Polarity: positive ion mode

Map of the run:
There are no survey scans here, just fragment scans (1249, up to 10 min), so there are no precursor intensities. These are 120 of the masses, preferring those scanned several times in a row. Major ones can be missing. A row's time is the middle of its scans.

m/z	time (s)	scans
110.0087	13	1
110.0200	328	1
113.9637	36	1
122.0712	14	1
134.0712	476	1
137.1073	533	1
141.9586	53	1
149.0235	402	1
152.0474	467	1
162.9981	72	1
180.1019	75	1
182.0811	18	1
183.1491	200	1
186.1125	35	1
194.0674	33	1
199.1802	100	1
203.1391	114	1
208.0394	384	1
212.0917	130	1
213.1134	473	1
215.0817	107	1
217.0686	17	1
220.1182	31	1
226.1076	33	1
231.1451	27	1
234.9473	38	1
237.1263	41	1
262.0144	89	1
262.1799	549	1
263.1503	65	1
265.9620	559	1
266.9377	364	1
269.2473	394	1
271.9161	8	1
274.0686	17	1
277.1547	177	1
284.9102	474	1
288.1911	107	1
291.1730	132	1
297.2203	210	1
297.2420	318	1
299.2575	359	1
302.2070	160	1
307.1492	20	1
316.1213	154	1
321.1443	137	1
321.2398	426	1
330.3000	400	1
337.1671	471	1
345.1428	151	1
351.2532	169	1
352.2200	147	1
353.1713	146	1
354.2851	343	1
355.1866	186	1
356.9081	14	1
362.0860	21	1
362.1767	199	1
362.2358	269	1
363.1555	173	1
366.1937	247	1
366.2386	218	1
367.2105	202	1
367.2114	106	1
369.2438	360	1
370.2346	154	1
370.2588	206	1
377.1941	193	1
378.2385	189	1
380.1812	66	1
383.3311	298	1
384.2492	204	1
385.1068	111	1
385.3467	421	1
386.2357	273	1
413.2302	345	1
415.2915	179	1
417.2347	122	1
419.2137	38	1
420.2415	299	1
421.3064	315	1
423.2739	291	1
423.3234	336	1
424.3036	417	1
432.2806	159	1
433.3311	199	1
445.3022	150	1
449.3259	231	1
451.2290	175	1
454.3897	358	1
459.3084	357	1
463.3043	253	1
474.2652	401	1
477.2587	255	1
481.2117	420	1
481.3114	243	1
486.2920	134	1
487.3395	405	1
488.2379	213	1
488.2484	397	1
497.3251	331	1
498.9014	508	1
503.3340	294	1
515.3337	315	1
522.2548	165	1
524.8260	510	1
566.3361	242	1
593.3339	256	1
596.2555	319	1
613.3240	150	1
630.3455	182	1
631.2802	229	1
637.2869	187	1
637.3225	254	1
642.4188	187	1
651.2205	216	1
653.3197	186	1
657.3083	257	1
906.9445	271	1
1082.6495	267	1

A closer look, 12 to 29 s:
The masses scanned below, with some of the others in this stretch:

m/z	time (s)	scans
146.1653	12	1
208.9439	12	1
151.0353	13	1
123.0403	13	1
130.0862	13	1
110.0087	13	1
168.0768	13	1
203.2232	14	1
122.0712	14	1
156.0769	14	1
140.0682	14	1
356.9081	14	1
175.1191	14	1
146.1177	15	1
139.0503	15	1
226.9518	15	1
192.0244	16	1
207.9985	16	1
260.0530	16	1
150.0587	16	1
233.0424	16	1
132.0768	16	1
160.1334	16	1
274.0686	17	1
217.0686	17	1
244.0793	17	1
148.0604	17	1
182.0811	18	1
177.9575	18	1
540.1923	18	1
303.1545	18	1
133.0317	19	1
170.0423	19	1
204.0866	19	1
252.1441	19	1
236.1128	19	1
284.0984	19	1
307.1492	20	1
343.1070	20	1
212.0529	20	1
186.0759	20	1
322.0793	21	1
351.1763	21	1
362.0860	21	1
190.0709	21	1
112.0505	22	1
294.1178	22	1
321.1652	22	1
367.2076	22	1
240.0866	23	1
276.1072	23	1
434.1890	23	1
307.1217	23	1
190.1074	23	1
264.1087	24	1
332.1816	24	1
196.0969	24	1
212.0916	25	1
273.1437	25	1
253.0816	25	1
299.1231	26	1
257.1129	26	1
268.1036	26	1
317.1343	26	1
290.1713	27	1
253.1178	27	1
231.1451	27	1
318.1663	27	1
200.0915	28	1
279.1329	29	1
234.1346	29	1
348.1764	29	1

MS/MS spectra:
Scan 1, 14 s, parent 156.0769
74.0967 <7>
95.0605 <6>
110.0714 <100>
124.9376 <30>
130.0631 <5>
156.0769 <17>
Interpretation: Mass differences fit CH2O2 to 110.0714. Assigned ions: 110.0714 C5H8N3+, 95.0605 C5H7N2+. Likely histidine, NC(Cc1c[nH]cn1)C(=O)O (C6H9N3O2, [M+H]+). Class: Carboxylic acids and derivatives.
Ranked candidates for C6H9N3O2 [M+H]+:
- histidine, NC(Cc1c[nH]cn1)C(=O)O 83%
- other 17%

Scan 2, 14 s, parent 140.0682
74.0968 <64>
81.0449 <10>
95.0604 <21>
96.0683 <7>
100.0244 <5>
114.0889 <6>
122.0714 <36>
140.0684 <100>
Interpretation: Small ions: 95.0604 C5H7N2+, 81.0449 C4H5N2+. Formula: undetermined. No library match.

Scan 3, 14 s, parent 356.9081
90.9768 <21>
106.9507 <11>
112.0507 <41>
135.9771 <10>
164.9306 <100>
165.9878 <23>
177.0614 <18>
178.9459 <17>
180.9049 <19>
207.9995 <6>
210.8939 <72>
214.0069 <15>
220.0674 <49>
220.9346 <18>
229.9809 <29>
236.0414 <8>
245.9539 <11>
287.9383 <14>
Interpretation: Reads as inorganic or metal-containing ion.

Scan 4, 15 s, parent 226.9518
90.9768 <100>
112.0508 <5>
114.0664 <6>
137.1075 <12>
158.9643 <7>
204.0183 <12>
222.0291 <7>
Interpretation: Reads as salt cluster ion.

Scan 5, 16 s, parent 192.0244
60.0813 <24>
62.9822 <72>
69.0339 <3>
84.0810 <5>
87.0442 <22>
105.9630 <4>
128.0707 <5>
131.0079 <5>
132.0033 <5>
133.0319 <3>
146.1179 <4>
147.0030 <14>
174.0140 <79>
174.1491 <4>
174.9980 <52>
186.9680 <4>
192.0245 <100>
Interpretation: Mass differences fit NH3 to 174.9980, H2O to 174.0140, CH3NO to 147.0030, C5H7NO3 to 62.9822. Formula: undetermined. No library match.

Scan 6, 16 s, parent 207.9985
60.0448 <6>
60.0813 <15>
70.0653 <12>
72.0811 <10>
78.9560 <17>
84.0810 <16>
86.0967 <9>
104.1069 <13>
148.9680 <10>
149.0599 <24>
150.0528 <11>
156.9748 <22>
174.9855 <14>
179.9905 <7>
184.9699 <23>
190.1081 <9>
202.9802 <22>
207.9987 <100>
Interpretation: Mass differences fit C5H7NO3 to 78.9560. Ion formula probably C5H8KNNaO4+. This ion alone may not settle the call.

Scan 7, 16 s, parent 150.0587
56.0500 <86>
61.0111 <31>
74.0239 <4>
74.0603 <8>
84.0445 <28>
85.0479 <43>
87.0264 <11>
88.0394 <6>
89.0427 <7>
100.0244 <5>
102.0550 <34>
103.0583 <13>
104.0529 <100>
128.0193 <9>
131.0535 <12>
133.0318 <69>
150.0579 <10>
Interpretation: Assigned ions: 133.0318 C5H9O2S+, 104.0529 C4H10NS+, 56.0500 C3H6N+. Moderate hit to Methionine, NC(CCSC)C(=O)O; C5H11NO2S as [M+H]+. The formula is firmer than the structure. (Organic acids and derivatives / Carboxylic acids and derivatives)

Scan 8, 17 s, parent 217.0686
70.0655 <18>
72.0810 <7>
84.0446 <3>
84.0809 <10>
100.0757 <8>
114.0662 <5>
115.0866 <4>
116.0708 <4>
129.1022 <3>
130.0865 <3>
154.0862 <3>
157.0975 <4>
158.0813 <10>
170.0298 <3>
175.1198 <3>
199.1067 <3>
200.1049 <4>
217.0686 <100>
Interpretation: Small ions: 114.0662 C4H8N3O+, 84.0446 C4H6NO+, 70.0655 C4H8N+. Often a marker: 84.0446 (glutamate or glutamine fragment), 70.0655 (proline immonium); isomers are possible. Formula: undetermined. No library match.

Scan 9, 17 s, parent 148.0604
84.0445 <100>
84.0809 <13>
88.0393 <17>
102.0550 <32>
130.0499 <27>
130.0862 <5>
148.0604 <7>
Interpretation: Losses: CH2O2 (formic acid (or H2O + CO)) to 102.0550. Level 2: glutamic acid | C5H9NO4 | [M+H]+ | NC(CCC(=O)O)C(=O)O No standard was run, so an isomer is possible. Class: Organic acids and derivatives / Carboxylic acids and derivatives.

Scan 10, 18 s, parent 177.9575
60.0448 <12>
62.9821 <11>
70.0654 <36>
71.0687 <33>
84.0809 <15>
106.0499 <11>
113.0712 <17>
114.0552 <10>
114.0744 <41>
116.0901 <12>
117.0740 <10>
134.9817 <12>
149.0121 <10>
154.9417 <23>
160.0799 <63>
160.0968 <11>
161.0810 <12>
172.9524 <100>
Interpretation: Reads as inorganic or metal-containing ion. This scan alone may not settle the call.

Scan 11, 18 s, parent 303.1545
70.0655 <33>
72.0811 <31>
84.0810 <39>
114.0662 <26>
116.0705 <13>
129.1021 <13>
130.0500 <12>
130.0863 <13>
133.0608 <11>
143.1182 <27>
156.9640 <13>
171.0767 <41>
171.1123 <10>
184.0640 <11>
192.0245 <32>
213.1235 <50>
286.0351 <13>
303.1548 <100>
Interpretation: Mass differences fit C5H8O4 to 171.1123. Assigned ions: 213.1235 C10H17N2O3+, 171.0767 C7H11N2O3+. Ion formula probably C13H23N2O6+.

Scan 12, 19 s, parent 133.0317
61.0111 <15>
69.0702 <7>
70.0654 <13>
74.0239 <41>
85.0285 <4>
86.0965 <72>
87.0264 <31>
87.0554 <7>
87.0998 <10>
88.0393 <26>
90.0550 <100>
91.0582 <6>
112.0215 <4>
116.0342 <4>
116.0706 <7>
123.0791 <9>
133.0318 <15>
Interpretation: Elutes with scan 7, and together they fit one molecule, C5H11NO2S, as [M+H]+ there and [M+H-NH3]+ here. Without that clue: Mass differences fit CH2O2 to 87.0264. Small ions: 87.0554 C3H7N2O+, 69.0702 C5H9+. Formula: undetermined. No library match.

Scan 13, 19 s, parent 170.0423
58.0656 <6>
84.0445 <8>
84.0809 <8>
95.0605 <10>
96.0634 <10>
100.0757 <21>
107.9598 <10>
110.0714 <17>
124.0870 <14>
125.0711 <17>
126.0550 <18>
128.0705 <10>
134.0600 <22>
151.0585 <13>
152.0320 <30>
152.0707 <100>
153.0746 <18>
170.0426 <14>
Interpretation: Appears at about the same time as scan 9, and the two masses fit one molecule, C5H9NO4, as [M+H]+ there and [M+Na]+ here. So this ion is probably C5H9NNaO4+.

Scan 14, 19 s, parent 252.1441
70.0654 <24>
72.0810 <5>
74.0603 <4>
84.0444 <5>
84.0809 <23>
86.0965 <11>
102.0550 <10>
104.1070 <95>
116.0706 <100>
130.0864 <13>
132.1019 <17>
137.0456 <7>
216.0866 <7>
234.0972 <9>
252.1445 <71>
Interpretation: Ion formula probably C10H22NO6+. This spectrum alone may not be enough to confirm it.

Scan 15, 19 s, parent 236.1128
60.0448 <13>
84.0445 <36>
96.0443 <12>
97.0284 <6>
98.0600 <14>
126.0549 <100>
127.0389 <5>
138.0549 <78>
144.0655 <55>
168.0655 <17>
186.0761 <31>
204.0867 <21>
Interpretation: Mass differences fit CH4O to 204.0867. Assigned product ions: 138.0549 C7H8NO2+, 126.0549 C6H8NO2+. [M+H]+ of C9H17NO6; probably Methyl 2-acetamido-2-deoxy-glucopyranoside, COC1OC(CO)C(O)C(O)C1NC(C)=O or a near isomer. Class: Organooxygen compounds.
Ranked candidates for C9H17NO6 [M+H]+:
- Methyl 2-acetamido-2-deoxy-glucopyranoside, COC1OC(CO)C(O)C(O)C1NC(C)=O 30%
- COC1OC(CO)C(O)C(NC(C)=O)C1O 4%
- COC1OC(C(O)CO)C(O)C1NC(C)=O 3%
- other 63%

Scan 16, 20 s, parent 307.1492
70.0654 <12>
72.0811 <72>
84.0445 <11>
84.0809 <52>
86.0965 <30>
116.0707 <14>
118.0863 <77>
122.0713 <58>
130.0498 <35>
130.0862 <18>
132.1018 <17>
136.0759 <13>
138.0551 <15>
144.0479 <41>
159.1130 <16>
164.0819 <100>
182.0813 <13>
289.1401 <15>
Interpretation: Mass differences fit H2O to 289.1401. Ion formula probably C12H23N2O7+. This ion alone may not settle the call.

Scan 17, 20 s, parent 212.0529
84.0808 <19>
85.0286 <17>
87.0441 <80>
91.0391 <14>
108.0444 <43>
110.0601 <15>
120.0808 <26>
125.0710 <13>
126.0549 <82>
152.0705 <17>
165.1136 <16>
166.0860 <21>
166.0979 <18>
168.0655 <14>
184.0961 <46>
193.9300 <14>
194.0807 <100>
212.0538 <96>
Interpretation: The ion is C7H11NNaO5+. This ion alone may not settle the call.

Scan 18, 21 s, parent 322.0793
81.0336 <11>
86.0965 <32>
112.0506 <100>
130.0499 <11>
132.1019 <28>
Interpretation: Tentative formulas, best first: C10H17N3O7P+ 0.58. If right, neutral C10H16N3O7P, [M+H]+. If C10H17N3O7P+: fragment formulas: 112.0506 C4H6N3O+, 86.0965 C5H12N+. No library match.

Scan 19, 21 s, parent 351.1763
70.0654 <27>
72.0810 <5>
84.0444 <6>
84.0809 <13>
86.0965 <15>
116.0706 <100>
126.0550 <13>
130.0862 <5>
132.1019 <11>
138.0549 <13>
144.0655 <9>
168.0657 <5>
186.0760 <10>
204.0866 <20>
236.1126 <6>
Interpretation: Likely formula C14H26N2O8 ([M+H]+, ion C14H27N2O8+). This scan alone may not settle the call.

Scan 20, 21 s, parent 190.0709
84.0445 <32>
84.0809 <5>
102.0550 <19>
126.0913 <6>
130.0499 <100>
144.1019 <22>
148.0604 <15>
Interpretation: Neutral losses: C2H4O2 (acetic acid) to 130.0499. [M+H]+ of N-acetyl-dl-glutamic acid (C7H11NO5); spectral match. CC(=O)NC(CCC(=O)O)C(=O)O. Class: Organic acids and derivatives > Carboxylic acids and derivatives.

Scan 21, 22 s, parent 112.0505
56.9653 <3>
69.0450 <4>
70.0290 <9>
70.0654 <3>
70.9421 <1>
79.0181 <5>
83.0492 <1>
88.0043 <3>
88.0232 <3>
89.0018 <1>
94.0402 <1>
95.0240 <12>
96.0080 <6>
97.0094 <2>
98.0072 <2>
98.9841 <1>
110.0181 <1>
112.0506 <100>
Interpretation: Mass differences fit NH3 to 95.0240, HNCO to 69.0450. Likely formula C4H5N3O ([M+H]+, ion C4H6N3O+).

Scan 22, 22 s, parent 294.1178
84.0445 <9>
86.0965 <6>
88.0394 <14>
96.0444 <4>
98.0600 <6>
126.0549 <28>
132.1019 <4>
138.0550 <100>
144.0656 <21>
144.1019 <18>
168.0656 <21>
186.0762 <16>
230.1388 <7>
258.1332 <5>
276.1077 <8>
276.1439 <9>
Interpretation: Assigned product ions: 168.0656 C8H10NO3+, 138.0550 C7H8NO2+, 126.0549 C6H8NO2+. Putatively N-Acetylmuramic Acid (C11H19NO8, [M+H]+): O1C(O)C(NC(C)=O)C(OC(C)C(=O)O)C(O)C1CO. Class: Organooxygen compounds.

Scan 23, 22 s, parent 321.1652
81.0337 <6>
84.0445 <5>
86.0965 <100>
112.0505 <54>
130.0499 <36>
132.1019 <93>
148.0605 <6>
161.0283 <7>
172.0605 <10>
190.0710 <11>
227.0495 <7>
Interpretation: Ion formula probably C13H25N2O7+. This ion alone may not settle the call.

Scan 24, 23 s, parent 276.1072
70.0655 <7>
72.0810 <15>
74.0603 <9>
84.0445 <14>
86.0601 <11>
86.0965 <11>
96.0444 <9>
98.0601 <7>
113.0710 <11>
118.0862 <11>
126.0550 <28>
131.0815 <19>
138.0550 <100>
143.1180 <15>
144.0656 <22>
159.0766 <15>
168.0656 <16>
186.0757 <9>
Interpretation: Comes out with scan 22, and the two masses fit one molecule, C11H19NO8, as [M+H]+ there and [M+H-H2O]+ here. Mass differences fit C5H8O4 to 144.0656. Peaks explained: 144.0656 C6H10NO3+, 138.0550 C7H8NO2+, 126.0550 C6H8NO2+. [M+H-H2O]+ of C11H19NO8; best candidate, uncertain: N-Acetylmuramic Acid, CC(=O)NC1C(O)OC(CO)C(O)C1OC(C)C(=O)O. Class: Organooxygen compounds.
Ranked candidates:
- N-Acetylmuramic Acid, CC(=O)NC1C(O)OC(CO)C(O)C1OC(C)C(=O)O as [M+H-H2O]+ 69%
- CC(O)=NC1C2OCC(O2)C(O)C1OC(C)C(=O)O as [M+H]+ 17%
- other 14%

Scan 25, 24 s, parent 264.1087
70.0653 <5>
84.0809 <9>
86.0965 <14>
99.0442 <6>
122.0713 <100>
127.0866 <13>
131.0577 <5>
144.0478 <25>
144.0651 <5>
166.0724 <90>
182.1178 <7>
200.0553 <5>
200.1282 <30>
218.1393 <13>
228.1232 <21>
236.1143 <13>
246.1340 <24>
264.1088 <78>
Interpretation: Mass differences fit CO to 236.1143. Small ions: 166.0724 C6H8N5O+, 127.0866 C6H11N2O+, 122.0713 C6H8N3+, 86.0965 C5H12N+, 84.0809 C5H10N+. Formula: undetermined. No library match.

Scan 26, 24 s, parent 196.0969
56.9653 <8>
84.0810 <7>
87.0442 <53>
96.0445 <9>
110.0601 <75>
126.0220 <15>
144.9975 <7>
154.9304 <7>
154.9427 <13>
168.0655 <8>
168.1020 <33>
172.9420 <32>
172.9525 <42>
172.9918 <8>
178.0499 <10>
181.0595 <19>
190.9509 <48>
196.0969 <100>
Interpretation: Mass differences fit CO to 168.1020. Fragment formulas: 168.1020 C9H14NO2+, 110.0601 C6H8NO+, 87.0442 C4H7O2+. Ion formula probably C10H14NO3+.

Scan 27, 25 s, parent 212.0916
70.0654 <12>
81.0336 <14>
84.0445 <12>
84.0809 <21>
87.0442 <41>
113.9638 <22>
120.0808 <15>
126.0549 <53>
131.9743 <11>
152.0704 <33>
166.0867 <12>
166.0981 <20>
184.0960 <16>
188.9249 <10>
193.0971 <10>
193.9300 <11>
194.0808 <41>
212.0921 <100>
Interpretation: Mass differences fit H2O to 194.0808, CO to 184.0960, CH2O2 to 166.0867, C2H4O2 to 152.0704. Assigned ions: 194.0808 C10H12NO3+, 152.0704 C8H10NO2+, 126.0549 C6H8NO2+, 87.0442 C4H7O2+. Likely formula C10H13NO4 ([M+H]+, ion C10H14NO4+).

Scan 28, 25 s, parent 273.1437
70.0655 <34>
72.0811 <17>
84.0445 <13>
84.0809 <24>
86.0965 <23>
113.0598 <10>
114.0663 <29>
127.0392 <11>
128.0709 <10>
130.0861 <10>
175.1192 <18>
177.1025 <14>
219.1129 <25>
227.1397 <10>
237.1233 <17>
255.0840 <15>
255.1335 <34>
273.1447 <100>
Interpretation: Mass differences fit H2O to 255.1335, 2 H2O to 237.1233, 3 H2O to 219.1129, C8H13NO5 to 70.0655. Small ions: 114.0663 C4H8N3O+, 86.0965 C5H12N+, 84.0809 C5H10N+, 72.0811 C4H10N+, 70.0655 C4H8N+. Often a marker: 86.0965 (leucine or isoleucine immonium), 84.0809 (lysine or pipecolate immonium), 70.0655 (proline immonium); isomers are possible. Formula: undetermined. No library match.

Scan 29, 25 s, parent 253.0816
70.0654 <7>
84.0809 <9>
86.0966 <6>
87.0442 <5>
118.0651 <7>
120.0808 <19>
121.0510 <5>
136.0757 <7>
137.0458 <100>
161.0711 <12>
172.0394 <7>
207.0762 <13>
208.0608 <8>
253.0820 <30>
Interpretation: Mass differences fit CH2O2 to 207.0762. Fragment formulas: 207.0762 C10H11N2O3+, 161.0711 C9H9N2O+, 120.0808 C8H10N+, 84.0809 C5H10N+. Ion formula probably C11H13N2O5+.

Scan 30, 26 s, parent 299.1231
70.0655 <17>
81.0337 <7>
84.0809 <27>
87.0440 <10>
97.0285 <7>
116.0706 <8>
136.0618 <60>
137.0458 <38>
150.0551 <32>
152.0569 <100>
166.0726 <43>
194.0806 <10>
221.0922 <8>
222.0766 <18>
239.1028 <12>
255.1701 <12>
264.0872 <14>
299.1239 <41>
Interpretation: Mass differences fit H2O + NH3 to 264.0872, C2H4O2 to 239.1028. The ion is C13H19N2O6+. This scan alone may not settle the call.

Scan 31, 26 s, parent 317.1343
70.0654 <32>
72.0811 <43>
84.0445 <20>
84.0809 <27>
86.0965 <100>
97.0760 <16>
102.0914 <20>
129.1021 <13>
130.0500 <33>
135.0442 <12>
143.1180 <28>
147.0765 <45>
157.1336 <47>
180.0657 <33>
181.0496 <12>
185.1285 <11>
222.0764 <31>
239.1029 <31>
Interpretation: Ion formula probably C13H21N2O7+. This ion alone may not settle the call.

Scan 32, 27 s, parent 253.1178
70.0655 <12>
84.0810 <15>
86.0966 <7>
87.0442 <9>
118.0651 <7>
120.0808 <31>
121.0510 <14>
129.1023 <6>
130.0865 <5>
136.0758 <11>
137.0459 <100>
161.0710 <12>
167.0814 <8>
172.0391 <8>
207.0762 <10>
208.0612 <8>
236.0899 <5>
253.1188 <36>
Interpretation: Mass differences fit C2H6O to 207.0762. Fragment formulas: 161.0710 C9H9N2O+, 120.0808 C8H10N+, 84.0810 C5H10N+, 70.0655 C4H8N+. Ion formula probably C12H17N2O4+.

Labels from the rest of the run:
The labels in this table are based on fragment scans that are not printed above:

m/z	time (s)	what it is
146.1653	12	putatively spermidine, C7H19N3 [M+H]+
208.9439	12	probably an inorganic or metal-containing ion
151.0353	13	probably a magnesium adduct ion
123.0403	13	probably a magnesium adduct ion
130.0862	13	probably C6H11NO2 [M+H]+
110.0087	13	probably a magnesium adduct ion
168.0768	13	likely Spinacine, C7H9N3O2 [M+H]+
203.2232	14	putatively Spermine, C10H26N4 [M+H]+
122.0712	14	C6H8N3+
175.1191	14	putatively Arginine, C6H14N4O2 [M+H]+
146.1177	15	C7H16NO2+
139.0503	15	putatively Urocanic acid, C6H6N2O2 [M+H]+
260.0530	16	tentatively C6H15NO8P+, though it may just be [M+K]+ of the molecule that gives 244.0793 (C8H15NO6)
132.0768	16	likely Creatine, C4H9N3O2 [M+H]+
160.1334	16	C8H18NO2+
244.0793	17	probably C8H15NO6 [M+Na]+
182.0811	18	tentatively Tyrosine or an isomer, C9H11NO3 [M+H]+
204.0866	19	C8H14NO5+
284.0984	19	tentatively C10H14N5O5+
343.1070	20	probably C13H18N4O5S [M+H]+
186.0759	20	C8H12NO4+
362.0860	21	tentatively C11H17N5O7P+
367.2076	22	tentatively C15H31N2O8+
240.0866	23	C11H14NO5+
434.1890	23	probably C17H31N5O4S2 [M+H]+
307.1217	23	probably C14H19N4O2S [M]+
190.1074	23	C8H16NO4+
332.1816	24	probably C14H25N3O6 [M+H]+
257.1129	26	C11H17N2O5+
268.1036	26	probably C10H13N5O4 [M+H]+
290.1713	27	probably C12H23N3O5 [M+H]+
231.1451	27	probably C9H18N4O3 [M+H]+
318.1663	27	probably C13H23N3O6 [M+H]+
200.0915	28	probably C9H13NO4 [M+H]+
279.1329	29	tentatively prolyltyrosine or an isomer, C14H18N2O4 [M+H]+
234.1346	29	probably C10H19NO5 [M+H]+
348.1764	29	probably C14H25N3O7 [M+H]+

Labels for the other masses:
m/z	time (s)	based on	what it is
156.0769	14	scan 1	likely histidine, C6H9N3O2 [M+H]+
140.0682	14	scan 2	unassigned
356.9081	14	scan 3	probably an inorganic or metal-containing ion
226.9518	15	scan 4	probably a salt cluster ion
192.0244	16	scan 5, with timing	probably [M+2Na-H]+ of the molecule that gives 148.0604 (putatively glutamic acid)
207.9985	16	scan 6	tentatively C5H8KNNaO4+
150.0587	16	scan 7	tentatively Methionine or an isomer, C5H11NO2S [M+H]+
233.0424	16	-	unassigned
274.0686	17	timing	probably [M+K]+ of the molecule that gives 236.1128 (likely Methyl 2-acetamido-2-deoxy-glucopyranoside or an isomer)
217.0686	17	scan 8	unassigned
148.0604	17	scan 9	putatively glutamic acid, C5H9NO4 [M+H]+
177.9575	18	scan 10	probably an inorganic or metal-containing ion
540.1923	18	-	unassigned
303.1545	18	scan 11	tentatively C13H23N2O6+
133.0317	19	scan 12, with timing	probably [M+H-NH3]+ of the molecule that gives 150.0587 (tentatively Methionine or an isomer)
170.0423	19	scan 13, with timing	probably [M+Na]+ of the molecule that gives 148.0604 (putatively glutamic acid)
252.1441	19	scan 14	tentatively C10H22NO6+
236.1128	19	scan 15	likely Methyl 2-acetamido-2-deoxy-glucopyranoside or an isomer, C9H17NO6 [M+H]+
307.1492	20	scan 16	tentatively C12H23N2O7+
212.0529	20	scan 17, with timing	probably [M+Na]+ of the molecule that gives 190.0709 (putatively N-acetyl-dl-glutamic acid)
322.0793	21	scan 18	unassigned
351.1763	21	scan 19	probably C14H26N2O8 [M+H]+
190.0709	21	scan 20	putatively N-acetyl-dl-glutamic acid, C7H11NO5 [M+H]+
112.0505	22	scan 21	probably C4H5N3O [M+H]+
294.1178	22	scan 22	putatively N-Acetylmuramic Acid, C11H19NO8 [M+H]+
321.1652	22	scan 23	tentatively C13H25N2O7+
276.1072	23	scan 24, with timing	probably [M+H-H2O]+ of the molecule that gives 294.1178 (putatively N-Acetylmuramic Acid)
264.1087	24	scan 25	unassigned
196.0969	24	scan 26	tentatively C10H14NO3+
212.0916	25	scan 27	probably C10H13NO4 [M+H]+
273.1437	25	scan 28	unassigned
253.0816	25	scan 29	tentatively C11H13N2O5+
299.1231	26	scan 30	probably C13H19N2O6+
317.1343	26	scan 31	tentatively C13H21N2O7+
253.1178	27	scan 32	tentatively C12H17N2O4+

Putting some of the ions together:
- At 16 s, 2 masses probably come from one molecule, tentatively Methionine or an isomer (C5H11NO2S): 150.0587 [M+H]+ and 133.0317 [M+H-NH3]+.
- At 17 s, 3 masses probably come from one molecule, putatively glutamic acid (C5H9NO4): 148.0604 [M+H]+, 170.0423 [M+Na]+ and 192.0244 [M+2Na-H]+.
- At 19 s, 2 masses probably come from one molecule, likely Methyl 2-acetamido-2-deoxy-glucopyranoside or an isomer (C9H17NO6): 236.1128 [M+H]+ and 274.0686 [M+K]+.
- At 21 s, 2 masses probably come from one molecule, putatively N-acetyl-dl-glutamic acid (C7H11NO5): 190.0709 [M+H]+ and 212.0529 [M+Na]+.
- At 22 s, 2 masses probably come from one molecule, putatively N-Acetylmuramic Acid (C11H19NO8): 294.1178 [M+H]+ and 276.1072 [M+H-H2O]+.